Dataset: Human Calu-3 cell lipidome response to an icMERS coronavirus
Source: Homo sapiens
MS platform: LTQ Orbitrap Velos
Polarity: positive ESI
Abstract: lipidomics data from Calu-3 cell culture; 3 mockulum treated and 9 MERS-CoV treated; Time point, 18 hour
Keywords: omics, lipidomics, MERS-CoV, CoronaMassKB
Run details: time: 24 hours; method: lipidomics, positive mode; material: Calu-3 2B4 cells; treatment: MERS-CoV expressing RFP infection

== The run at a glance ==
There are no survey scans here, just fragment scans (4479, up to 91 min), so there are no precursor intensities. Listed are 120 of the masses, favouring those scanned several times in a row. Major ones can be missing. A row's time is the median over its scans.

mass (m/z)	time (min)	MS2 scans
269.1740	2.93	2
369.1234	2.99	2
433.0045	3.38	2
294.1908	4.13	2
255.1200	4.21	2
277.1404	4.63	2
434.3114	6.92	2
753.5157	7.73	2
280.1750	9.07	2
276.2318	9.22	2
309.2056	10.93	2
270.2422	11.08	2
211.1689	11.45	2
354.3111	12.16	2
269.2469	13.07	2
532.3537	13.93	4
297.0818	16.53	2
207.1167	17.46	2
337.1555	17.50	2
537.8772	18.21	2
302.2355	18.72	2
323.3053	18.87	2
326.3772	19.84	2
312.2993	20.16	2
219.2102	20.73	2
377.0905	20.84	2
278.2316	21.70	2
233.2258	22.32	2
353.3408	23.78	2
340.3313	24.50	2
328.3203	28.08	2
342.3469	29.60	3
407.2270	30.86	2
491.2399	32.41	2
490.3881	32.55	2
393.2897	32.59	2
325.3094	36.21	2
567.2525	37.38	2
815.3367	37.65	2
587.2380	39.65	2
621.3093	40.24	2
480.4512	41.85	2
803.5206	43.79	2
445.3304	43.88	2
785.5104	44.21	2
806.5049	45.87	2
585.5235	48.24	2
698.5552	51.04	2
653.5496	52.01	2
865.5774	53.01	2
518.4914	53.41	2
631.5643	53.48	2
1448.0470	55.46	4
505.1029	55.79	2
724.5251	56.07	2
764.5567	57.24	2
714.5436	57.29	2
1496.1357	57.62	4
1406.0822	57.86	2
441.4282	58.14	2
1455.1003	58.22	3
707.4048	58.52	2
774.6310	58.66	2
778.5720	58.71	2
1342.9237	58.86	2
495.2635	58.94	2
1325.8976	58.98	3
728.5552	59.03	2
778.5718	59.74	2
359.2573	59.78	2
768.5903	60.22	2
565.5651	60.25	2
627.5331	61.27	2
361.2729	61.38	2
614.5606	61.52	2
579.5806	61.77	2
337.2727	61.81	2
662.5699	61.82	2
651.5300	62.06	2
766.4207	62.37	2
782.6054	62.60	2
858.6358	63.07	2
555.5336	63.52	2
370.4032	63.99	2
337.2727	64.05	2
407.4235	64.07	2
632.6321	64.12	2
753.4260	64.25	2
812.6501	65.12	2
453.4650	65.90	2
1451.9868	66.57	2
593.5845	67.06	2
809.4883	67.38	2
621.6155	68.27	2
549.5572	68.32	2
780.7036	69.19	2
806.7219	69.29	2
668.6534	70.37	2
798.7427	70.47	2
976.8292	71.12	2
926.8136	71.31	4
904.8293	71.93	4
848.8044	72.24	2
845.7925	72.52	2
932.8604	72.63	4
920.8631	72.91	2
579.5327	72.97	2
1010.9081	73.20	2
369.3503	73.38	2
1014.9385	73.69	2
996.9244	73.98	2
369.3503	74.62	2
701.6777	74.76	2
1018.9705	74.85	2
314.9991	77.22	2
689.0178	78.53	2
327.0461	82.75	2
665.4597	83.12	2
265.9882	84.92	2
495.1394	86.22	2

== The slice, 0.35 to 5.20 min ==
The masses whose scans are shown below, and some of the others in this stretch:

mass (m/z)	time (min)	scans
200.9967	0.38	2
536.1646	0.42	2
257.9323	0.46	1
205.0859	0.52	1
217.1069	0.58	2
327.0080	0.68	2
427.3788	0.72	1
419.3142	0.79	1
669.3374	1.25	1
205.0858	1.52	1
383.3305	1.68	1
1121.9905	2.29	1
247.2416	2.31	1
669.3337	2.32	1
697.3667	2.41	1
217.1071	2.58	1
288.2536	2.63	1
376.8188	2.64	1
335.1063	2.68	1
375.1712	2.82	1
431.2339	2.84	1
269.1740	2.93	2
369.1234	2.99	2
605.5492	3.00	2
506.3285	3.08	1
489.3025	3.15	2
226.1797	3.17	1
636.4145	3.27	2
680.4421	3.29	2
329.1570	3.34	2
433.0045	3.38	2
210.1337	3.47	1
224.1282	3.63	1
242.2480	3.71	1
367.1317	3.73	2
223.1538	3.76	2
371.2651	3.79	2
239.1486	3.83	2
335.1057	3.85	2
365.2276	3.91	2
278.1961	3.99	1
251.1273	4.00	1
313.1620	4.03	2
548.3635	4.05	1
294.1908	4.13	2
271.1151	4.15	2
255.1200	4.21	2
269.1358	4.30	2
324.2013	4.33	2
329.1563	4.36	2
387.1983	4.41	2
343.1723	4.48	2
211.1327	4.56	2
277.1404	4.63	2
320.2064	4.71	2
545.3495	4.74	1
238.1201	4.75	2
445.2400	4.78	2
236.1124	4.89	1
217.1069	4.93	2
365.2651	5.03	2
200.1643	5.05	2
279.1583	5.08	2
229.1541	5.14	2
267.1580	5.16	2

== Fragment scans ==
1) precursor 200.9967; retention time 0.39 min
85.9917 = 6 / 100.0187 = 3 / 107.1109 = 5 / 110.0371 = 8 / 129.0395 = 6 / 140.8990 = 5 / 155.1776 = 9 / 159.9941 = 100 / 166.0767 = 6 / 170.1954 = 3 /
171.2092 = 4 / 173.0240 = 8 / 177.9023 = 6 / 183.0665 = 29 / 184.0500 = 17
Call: Likely inorganic or metal-containing ion. A better scan would help confirm this. (p = 0.76)

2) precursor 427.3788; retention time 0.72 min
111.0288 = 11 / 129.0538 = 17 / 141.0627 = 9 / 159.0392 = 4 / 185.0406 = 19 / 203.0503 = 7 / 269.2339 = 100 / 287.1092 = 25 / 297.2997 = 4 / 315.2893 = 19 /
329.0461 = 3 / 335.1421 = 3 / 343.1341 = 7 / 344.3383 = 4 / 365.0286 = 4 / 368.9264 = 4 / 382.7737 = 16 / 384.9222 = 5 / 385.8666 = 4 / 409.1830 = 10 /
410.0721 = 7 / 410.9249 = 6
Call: Tentative composition C26H51O4+. A better scan would help confirm this. Some main peaks are unassigned, so the spectrum may be mixed.

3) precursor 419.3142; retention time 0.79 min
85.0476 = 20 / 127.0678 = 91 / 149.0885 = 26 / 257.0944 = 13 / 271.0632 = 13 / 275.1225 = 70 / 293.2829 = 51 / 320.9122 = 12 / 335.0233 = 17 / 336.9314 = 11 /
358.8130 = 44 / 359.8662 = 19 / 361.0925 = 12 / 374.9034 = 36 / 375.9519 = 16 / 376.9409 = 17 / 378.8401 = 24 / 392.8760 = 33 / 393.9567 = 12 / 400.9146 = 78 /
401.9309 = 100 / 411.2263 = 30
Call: Tentative composition C26H43O4+. Some main peaks are unassigned, so the spectrum may be mixed.

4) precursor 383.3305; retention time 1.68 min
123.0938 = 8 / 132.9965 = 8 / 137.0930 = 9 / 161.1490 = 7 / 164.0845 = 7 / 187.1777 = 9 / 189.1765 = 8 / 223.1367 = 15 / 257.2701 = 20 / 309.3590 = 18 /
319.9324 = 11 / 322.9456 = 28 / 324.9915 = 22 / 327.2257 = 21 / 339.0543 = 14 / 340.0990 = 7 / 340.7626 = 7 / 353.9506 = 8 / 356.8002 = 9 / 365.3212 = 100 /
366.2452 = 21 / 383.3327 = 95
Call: Tentative composition C27H43O+.

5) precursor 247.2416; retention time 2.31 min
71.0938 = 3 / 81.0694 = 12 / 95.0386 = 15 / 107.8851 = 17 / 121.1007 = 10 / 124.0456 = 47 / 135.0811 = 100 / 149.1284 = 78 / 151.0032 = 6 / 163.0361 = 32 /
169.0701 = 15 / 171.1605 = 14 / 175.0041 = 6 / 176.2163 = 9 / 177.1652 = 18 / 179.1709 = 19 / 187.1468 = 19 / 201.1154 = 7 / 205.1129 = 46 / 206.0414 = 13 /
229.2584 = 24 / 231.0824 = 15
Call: Tentative composition C18H31+. May be an in-source fragment. Some main peaks are unassigned, so the spectrum may be mixed.

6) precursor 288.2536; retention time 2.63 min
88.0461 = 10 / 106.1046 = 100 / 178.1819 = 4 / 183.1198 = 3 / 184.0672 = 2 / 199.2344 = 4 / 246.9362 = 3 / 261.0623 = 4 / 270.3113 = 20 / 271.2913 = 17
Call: Tentative composition C16H34NO3+. A better scan would help confirm this. Some main peaks are unassigned, so the spectrum may be mixed.

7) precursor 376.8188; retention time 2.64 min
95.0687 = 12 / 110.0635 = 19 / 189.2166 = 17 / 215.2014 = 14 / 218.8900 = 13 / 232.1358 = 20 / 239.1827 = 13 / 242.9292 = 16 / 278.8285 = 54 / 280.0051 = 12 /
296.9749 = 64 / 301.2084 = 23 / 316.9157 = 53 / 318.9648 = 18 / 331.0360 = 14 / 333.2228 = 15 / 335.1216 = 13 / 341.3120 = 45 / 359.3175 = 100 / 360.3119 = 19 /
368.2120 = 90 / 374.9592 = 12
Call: Likely inorganic or metal-containing ion. A better scan would help confirm this. (p = 0.75)

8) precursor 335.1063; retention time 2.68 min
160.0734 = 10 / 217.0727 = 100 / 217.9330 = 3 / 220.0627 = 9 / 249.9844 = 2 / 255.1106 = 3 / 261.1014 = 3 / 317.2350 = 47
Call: [M+H]+ of C16H18N2O4S; a weak lead is Penicillin G, CC1(C)SC2C(NC(=O)Cc3ccccc3)C(=O)N2C1C(=O)O or something close to it. A better scan would help confirm this. (p = 0.67).
Peak assignments: 217.0727: C12H11NO3+•

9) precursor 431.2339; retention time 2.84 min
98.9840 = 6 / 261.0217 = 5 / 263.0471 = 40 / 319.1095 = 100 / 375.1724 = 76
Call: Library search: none. Candidate ion formulas, none certain: C25H36O4P+, score 0.30. Mass differences fit C4H8 to 375.1724.

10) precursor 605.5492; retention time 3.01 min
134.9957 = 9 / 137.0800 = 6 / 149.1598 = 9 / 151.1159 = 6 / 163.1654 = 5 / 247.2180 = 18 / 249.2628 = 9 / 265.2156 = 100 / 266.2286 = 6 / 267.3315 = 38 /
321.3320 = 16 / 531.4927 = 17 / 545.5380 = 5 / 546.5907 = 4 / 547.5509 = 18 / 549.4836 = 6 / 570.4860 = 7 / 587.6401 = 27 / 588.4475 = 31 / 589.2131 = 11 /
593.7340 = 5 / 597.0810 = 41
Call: Composition C39H73O4+; not identified further. A better scan would help confirm this.

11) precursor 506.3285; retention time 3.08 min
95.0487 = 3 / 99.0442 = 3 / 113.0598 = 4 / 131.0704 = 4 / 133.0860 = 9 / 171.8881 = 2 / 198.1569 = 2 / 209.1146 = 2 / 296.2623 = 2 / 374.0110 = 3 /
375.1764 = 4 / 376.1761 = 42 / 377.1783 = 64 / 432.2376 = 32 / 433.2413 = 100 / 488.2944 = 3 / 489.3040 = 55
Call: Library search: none. Candidate ion formulas, none certain: C29H48NO4S+, score 0.64; C23H49NNaO9+, score 0.35. Assuming C29H48NO4S+: assigned ions: 489.3040 C29H45O4S+, 433.2413 C25H37O4S+, 377.1783 C21H29O4S+. Mass differences fit NH3 to 489.3040.

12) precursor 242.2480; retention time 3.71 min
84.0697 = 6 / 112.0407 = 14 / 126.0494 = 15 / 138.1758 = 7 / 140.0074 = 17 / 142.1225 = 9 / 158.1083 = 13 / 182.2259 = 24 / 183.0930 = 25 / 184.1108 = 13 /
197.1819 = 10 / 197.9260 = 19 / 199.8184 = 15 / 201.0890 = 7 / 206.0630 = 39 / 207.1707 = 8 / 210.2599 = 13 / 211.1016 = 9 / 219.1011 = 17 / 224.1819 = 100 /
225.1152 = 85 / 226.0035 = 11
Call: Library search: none. Formula: undetermined. Low-mass fragments fit 142.1225 C8H16NO+.

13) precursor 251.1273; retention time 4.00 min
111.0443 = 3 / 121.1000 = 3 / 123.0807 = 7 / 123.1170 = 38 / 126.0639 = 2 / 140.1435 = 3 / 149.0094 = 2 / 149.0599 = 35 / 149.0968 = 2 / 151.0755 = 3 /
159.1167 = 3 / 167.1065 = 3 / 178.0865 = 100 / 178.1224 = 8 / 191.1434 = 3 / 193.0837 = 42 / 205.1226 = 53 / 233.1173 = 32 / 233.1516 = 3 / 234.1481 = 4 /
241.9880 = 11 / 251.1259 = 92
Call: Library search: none. Formula: undetermined. Mass differences fit H2O to 233.1173, CH2O2 to 205.1226. Low-mass fragments fit 123.1170 C9H15+, 123.0807 C8H11O+.

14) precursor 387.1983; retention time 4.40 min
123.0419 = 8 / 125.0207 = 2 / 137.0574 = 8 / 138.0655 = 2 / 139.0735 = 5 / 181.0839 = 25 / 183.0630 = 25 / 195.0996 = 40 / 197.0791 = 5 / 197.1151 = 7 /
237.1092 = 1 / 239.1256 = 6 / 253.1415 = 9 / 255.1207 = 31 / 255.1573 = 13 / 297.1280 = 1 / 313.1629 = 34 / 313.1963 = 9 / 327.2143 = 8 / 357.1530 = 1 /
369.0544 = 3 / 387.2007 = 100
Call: Likely formula C17H32O8 ([M+Na]+, ion C17H32NaO8+). (p = 0.85).
Peak assignments: 387.2007: C17H32NaO8+ precursor | 313.1629: C14H26NaO6+ (C3H6O2 lost) | 255.1573: C12H24NaO4+ | 255.1207: C11H20NaO5+ | 253.1415: C12H22NaO4+ | 239.1256: C11H20NaO4+ | 197.1151: C9H18NaO3+ | 197.0791: C8H14NaO4+ | 195.0996: C9H16NaO3+ | 183.0630: C7H12NaO4+ | 181.0839: C8H14NaO3+ | 139.0735: C6H12NaO2+ | 137.0574: C6H10NaO2+ | 125.0207: C4H6NaO3+ | 123.0419: C5H8NaO2+

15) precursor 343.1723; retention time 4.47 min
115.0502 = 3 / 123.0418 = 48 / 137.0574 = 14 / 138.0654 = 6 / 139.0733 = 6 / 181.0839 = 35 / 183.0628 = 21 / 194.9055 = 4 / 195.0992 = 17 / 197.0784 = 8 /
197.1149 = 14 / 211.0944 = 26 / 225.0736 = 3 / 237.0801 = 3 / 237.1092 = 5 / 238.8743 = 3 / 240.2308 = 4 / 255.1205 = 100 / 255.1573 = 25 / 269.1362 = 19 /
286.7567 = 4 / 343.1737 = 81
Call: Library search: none. Candidate ion formulas, none certain: C15H28NaO7+, score 0.11. Mass differences fit C6H10O4 to 197.1149.

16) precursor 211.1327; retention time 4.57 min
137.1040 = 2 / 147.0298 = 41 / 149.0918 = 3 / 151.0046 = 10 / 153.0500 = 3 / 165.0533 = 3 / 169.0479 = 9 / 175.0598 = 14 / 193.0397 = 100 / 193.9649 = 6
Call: Composition C12H19O3+; not identified further. A better scan would help confirm this. Some main peaks are unassigned, so the spectrum may be mixed.

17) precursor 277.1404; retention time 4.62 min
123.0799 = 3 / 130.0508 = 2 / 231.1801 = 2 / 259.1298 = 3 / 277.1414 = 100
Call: Tentative composition C14H22NaO4+. (p = 0.75).
Peak assignments: 277.1414: C14H22NaO4+ precursor | 259.1298: C14H20NaO3+ (H2O lost) | 123.0799: C8H11O+

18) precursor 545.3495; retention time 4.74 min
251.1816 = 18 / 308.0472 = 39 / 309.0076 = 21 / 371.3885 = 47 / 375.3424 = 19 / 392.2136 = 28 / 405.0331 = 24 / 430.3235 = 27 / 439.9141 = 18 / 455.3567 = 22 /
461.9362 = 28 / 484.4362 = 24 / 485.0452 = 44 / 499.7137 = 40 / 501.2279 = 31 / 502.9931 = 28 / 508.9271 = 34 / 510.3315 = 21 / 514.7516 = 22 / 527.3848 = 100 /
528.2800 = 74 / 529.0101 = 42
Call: Tentative composition C31H50N2O4P+. This ion alone may not settle the call. Some main peaks are unassigned, so the spectrum may be mixed.

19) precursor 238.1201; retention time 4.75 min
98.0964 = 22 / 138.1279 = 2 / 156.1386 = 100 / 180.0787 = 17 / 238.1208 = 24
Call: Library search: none. Candidate ion formulas, none certain: C9H21NO4P+, score 0.10. Low-mass fragments fit 156.1386 C9H18NO+, 98.0964 C6H12N+.

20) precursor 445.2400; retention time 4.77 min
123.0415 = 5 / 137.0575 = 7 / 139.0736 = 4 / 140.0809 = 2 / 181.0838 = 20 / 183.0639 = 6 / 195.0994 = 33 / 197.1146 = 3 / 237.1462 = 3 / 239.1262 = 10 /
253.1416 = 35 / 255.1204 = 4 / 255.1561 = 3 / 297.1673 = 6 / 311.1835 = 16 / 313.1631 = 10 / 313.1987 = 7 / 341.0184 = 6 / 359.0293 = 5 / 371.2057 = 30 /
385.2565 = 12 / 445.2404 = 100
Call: Tentative composition C20H38NaO9+. (p = 0.69).
Peak assignments: 445.2404: C20H38NaO9+ precursor | 313.1987: C15H30NaO5+ | 313.1631: C14H26NaO6+ | 311.1835: C15H28NaO5+ | 297.1673: C14H26NaO5+ | 255.1561: C12H24NaO4+ | 255.1204: C11H20NaO5+ | 253.1416: C12H22NaO4+ | 239.1262: C11H20NaO4+ | 237.1462: C12H22NaO3+ | 197.1146: C9H18NaO3+ | 195.0994: C9H16NaO3+ | 183.0639: C7H12NaO4+ | 181.0838: C8H14NaO3+ | 139.0736: C6H12NaO2+ | 137.0575: C6H10NaO2+ | 123.0415: C5H8NaO2+

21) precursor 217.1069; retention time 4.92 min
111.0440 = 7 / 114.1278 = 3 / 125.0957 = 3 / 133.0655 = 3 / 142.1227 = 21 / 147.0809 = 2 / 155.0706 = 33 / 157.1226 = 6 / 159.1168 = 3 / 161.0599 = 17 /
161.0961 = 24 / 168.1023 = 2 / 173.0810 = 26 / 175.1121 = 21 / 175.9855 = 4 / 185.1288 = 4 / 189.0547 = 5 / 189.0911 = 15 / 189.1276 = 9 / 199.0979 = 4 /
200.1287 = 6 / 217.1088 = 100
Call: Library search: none. Formula: undetermined. Mass differences fit H2O to 199.0979. Low-mass fragments fit 168.1023 C9H14NO2+, 157.1226 C9H17O2+, 155.0706 C8H11O3+, 111.0440 C6H7O2+.

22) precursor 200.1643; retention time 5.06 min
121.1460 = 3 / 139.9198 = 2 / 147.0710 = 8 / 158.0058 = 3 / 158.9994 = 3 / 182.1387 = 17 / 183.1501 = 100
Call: Tentative composition C11H22NO2+. Some main peaks are unassigned, so the spectrum may be mixed.

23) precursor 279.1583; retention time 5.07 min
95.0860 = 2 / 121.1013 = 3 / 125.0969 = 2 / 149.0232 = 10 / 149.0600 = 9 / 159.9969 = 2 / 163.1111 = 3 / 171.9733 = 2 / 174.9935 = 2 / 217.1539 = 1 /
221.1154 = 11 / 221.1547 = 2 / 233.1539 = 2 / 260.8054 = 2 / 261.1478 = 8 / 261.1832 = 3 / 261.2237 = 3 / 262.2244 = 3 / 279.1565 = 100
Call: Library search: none. Formula: undetermined. Mass differences fit H2O to 261.1478, CH2O2 to 233.1539. Low-mass fragments fit 121.1013 C9H13+, 95.0860 C7H11+.

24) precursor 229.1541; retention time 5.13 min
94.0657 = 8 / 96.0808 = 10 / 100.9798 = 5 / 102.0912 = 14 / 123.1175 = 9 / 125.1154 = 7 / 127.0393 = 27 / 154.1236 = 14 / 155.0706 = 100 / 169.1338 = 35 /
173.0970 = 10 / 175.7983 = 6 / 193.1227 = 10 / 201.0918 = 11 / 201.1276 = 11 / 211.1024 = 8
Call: Composition C11H21N2O3+; not identified further. A better scan would help confirm this. (p = 0.91).
Peak assignments: 169.1338: C9H17N2O+ (C2H4O2 lost) | 155.0706: C8H11O3+ (C3H10N2 lost) | 154.1236: C9H16NO+ (C2H5NO2 lost) | 127.0393: C6H7O3+ | 123.1175: C9H15+ | 102.0912: C5H12NO+ | 96.0808: C6H10N+ | 94.0657: C6H8N+

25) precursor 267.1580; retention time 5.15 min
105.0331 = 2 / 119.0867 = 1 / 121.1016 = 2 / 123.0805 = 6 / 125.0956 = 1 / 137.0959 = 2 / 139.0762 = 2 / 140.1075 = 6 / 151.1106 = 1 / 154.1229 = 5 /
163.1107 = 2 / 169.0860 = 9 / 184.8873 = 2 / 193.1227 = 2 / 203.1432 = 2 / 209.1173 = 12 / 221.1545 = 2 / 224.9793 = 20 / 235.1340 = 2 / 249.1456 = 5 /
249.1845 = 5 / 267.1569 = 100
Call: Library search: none. Formula: undetermined. Mass differences fit CH2O2 to 221.1545. Low-mass fragments fit 123.0805 C8H11O+, 121.1016 C9H13+.

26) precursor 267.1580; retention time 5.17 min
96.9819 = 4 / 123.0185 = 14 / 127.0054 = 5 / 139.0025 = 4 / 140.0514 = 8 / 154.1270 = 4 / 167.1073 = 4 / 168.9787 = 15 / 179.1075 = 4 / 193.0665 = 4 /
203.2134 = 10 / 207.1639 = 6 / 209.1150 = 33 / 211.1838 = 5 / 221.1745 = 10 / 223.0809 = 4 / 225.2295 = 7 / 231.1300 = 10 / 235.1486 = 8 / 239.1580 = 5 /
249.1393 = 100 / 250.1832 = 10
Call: Composition C15H23O4+; not identified further. A better scan would help confirm this. Some main peaks are unassigned, so the spectrum may be mixed.

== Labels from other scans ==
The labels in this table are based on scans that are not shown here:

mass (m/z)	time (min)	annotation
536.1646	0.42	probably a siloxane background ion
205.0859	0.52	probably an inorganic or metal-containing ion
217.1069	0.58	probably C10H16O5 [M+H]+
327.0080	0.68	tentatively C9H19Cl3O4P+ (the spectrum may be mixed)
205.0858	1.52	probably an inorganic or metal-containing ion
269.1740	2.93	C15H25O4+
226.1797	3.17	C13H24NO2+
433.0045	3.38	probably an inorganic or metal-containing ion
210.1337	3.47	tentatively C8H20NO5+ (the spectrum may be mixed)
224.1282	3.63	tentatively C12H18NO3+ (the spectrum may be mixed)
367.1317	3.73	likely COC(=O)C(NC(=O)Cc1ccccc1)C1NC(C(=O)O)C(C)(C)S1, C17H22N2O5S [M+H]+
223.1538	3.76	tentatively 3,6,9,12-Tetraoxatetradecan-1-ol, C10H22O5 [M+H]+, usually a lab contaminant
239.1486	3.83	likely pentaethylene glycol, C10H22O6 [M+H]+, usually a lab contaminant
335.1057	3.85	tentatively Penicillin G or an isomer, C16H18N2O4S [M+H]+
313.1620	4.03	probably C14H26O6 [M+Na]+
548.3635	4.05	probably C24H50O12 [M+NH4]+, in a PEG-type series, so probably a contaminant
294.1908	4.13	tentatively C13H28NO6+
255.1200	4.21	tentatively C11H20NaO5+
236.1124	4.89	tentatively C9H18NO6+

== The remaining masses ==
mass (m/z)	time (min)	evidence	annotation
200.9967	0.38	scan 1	probably an inorganic or metal-containing ion
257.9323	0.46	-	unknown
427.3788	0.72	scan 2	tentatively C26H51O4+ (the spectrum may be mixed)
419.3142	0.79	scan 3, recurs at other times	tentatively C26H43O4+ (the spectrum may be mixed) (perhaps background, or a peak's tail)
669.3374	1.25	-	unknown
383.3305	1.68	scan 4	tentatively C27H43O+
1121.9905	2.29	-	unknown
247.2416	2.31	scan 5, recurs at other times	tentatively C18H31+ (the spectrum may be mixed) (perhaps background, or a peak's tail)
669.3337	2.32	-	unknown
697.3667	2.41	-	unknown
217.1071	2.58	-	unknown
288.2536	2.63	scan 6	tentatively C16H34NO3+ (the spectrum may be mixed)
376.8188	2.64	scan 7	probably an inorganic or metal-containing ion
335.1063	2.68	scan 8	tentatively Penicillin G or an isomer, C16H18N2O4S [M+H]+
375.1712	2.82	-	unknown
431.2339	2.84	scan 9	unknown
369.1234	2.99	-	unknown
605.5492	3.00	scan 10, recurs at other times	probably C39H73O4+ (perhaps background, or a peak's tail)
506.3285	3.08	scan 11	unknown
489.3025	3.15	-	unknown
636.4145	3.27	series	likely a PEG-type polymer or detergent, one of a series 44.026 Da apart in neutral mass
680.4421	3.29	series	likely a PEG-type polymer or detergent, one of a series 44.026 Da apart in neutral mass
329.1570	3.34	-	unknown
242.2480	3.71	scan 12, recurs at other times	unknown (perhaps background, or a peak's tail)
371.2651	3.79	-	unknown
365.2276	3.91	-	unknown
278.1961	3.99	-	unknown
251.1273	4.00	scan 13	unknown
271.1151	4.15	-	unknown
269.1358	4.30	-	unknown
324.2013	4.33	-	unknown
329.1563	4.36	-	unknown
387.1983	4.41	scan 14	probably C17H32O8 [M+Na]+
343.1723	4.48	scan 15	unknown
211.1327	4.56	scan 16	probably C12H19O3+ (the spectrum may be mixed)
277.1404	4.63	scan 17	tentatively C14H22NaO4+
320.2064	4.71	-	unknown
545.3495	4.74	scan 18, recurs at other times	tentatively C31H50N2O4P+ (the spectrum may be mixed) (perhaps background, or a peak's tail)
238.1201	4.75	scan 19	unknown
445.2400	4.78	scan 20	tentatively C20H38NaO9+
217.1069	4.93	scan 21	unknown
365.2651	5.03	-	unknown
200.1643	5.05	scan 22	tentatively C11H22NO2+ (the spectrum may be mixed)
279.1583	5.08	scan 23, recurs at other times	unknown (perhaps background, or a peak's tail)
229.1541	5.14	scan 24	probably C11H21N2O3+
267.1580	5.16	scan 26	probably C15H23O4+ (the spectrum may be mixed)